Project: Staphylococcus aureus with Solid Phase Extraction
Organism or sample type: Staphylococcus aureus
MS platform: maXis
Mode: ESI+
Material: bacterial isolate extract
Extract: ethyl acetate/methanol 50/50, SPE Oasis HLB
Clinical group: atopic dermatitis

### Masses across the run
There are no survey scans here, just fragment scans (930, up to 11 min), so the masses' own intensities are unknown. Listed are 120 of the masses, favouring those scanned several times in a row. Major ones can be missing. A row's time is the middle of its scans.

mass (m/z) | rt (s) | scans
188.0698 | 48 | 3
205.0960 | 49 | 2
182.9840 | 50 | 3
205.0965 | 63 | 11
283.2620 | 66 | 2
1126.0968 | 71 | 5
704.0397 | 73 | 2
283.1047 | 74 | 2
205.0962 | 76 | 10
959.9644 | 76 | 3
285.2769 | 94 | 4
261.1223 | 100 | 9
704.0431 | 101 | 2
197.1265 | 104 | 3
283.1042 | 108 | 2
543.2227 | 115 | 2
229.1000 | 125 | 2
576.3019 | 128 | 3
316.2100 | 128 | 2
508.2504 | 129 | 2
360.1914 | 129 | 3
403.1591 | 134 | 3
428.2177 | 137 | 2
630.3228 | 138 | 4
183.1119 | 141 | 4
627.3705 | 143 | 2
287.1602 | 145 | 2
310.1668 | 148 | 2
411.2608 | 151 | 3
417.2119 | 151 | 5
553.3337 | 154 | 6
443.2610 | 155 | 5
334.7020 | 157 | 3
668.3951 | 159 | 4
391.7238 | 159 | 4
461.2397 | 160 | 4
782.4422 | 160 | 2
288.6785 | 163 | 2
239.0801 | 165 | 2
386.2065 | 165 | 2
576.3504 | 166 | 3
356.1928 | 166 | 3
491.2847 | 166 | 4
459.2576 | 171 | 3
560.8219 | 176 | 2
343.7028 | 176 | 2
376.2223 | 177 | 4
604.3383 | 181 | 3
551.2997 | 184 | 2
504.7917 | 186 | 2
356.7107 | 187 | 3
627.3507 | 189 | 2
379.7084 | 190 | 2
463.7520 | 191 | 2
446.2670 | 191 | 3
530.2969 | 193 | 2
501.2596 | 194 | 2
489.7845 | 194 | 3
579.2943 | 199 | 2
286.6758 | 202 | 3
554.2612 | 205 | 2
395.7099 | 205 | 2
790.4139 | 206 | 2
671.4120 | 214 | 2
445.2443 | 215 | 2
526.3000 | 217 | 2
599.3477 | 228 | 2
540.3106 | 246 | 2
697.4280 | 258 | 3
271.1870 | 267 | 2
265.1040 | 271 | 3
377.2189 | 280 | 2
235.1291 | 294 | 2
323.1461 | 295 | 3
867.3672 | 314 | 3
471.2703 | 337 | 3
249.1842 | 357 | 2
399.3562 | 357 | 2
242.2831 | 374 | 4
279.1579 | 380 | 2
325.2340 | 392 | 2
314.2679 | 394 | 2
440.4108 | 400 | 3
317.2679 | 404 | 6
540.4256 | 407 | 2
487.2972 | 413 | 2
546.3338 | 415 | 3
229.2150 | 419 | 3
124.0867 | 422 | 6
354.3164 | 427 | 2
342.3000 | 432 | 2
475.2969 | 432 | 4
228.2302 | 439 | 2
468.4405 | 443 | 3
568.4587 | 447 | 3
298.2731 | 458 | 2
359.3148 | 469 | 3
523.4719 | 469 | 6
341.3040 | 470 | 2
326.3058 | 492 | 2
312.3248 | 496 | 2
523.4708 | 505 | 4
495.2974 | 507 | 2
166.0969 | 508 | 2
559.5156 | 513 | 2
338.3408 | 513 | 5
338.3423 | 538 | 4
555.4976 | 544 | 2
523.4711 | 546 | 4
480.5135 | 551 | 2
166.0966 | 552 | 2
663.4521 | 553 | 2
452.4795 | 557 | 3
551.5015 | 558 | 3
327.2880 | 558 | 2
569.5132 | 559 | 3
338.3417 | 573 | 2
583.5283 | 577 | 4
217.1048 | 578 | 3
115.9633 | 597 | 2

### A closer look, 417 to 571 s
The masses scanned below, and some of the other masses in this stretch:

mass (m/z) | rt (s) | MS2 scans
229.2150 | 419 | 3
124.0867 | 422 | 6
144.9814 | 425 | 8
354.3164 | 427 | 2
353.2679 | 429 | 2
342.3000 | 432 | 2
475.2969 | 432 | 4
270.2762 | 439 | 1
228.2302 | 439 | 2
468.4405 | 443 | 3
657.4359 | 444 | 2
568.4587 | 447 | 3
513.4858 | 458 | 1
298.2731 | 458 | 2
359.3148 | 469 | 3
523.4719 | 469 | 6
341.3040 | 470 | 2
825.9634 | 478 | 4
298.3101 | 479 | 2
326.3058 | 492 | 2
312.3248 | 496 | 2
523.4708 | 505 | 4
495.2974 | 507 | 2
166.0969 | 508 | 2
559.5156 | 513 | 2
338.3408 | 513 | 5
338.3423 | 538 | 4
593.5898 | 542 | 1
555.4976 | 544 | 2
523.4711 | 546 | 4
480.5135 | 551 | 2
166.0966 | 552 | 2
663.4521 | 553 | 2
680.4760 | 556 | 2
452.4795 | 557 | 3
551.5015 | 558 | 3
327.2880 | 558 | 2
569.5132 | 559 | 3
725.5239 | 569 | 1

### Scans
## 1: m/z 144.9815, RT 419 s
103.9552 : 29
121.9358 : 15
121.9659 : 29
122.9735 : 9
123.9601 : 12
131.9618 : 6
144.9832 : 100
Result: Reads as inorganic or metal-containing ion. (p = 0.80)

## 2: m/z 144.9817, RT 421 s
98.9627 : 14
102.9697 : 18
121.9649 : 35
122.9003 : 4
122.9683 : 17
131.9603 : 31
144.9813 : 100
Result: Ion formula probably C5H2N2NaS+. This scan alone may not settle the call. Some main peaks are unassigned, so the spectrum may be mixed.

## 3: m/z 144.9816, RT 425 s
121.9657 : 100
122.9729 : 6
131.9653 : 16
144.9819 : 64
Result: Reads as inorganic or metal-containing ion. (p = 0.80)

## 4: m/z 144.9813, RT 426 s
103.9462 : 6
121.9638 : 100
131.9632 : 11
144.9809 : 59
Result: Reads as inorganic or metal-containing ion. (p = 0.80)

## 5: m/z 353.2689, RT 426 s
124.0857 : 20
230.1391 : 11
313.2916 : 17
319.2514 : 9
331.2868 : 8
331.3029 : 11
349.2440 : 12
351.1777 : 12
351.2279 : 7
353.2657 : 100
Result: Ion formula probably C19H38NaO4+. This ion alone may not settle the call.

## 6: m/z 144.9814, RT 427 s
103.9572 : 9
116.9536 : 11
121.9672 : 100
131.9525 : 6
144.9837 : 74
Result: Ion formula probably C5H2N2NaS+. This scan alone may not settle the call. Some main peaks are unassigned, so the spectrum may be mixed.

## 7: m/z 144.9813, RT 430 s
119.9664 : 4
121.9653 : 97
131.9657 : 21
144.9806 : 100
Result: Ion formula probably C2H7ClO3P+. Some main peaks are unassigned, so the spectrum may be mixed.

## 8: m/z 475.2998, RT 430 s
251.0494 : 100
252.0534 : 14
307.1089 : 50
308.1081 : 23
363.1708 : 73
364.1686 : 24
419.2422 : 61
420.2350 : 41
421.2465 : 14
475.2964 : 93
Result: Composition C28H44O4P+; not identified further.

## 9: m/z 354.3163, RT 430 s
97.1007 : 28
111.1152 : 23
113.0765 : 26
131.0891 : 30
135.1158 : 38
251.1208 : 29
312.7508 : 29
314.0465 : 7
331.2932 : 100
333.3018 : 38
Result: Small ions: 111.1152 C8H15+, 97.1007 C7H13+.

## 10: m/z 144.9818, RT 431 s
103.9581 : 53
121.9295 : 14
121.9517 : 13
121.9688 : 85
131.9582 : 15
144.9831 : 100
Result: Probably not a sample metabolite as such: iron adduct ion, FeC3H7NO2+. This scan alone may not settle the call. (p = 0.93)

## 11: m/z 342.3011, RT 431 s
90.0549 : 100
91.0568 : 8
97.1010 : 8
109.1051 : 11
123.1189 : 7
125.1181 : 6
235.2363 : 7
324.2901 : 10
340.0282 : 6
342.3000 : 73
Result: Tentatively the lipid FA 17:0 amide of alanine (C20H39NO3, [M+H]+). (p = 0.68).
Assigned peaks: 342.3000 C20H40NO3+ (precursor); 324.2901 C20H38NO2+ (loss of H2O); 97.1010 C7H13+; 90.0549 C3H8NO2+

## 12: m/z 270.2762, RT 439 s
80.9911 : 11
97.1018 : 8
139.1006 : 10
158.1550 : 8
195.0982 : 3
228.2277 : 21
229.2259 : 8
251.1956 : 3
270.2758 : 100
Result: Ion formula probably C17H36NO+. This scan alone may not settle the call.

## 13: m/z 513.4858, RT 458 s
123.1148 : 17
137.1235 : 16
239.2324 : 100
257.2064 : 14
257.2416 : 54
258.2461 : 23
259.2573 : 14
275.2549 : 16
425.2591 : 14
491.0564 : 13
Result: Ion formula probably C32H65O4+. This ion alone may not settle the call. Some main peaks are unassigned, so the spectrum may be mixed.

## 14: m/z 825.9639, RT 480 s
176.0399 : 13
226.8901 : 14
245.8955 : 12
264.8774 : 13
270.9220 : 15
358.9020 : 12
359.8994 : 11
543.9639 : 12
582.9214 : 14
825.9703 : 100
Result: No confident match or formula.

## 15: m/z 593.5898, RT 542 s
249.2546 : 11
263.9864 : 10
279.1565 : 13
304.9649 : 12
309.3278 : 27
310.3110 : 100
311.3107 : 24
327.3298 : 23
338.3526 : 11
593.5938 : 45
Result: Ion C38H77N2O2+, likely [M+H]+ of C38H76N2O2; structure open. This scan alone may not settle the call. (p = 0.72).
Ranked candidates for C38H76N2O2 [M+H]+: CCCCCCCCCCCCCCCCCC(=O)NCCNC(=O)CCCCCCCCCCCCCCCCC (46%); N-(2-aminoethyl)-N-octadecanoyloctadecanamide, CCCCCCCCCCCCCCCCCC(=O)N(CCN)C(=O)CCCCCCCCCCCCCCCCC (3%); none of these (51%)
Assigned peaks: 593.5938 C38H77N2O2+ (precursor); 310.3110 C20H40NO+; 309.3278 C20H41N2+; 249.2546 C18H33+

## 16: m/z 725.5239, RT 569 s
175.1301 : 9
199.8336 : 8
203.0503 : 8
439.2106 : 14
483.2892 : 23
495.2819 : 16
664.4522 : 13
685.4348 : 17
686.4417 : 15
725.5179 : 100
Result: Ion formula probably C38H76O10P+. The selected precursor is its M+2 isotope peak.

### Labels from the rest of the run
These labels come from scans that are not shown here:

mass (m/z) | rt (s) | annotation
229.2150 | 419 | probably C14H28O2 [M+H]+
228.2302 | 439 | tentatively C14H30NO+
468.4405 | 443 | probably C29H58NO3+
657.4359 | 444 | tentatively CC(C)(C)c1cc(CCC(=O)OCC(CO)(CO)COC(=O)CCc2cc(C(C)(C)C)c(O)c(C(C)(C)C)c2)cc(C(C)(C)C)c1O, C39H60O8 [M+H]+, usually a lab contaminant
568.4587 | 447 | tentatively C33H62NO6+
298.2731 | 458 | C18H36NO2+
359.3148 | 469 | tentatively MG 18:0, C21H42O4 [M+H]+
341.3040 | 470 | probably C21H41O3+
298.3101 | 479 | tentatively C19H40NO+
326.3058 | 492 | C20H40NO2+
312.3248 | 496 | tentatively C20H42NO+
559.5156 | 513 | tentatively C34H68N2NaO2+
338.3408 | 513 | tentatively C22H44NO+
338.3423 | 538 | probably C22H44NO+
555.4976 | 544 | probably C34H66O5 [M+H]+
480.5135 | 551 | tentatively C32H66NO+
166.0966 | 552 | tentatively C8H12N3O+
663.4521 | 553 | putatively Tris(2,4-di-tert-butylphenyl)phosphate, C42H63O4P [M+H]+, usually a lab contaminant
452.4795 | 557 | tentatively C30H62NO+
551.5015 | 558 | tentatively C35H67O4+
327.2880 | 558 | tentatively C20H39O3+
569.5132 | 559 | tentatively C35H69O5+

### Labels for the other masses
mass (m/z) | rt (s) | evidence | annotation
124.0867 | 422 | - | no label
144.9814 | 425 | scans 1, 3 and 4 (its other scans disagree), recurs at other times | probably an inorganic or metal-containing ion (perhaps background, or a peak's tail)
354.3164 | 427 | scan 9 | no label
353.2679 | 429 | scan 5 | tentatively C19H38NaO4+
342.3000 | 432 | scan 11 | tentatively FA 17:0 amide of alanine, C20H39NO3 [M+H]+
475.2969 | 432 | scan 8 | probably C28H44O4P+
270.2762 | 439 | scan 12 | tentatively C17H36NO+
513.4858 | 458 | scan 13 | tentatively C32H65O4+ (the spectrum may be mixed)
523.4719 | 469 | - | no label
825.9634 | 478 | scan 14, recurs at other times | no label (perhaps background, or a peak's tail)
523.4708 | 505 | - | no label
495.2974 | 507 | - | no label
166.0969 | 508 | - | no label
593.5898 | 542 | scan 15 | probably C38H76N2O2 [M+H]+
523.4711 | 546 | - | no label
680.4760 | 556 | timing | probably [M+NH4]+ of the molecule that gives 663.4521 (putatively Tris(2,4-di-tert-butylphenyl)phosphate), usually a lab contaminant
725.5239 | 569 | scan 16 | perhaps an isotope peak of C38H76O10P+

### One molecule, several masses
- At 553 s, 2 masses probably come from one molecule, putatively Tris(2,4-di-tert-butylphenyl)phosphate (C42H63O4P), usually a lab contaminant: 663.4521 [M+H]+ and 680.4760 [M+NH4]+.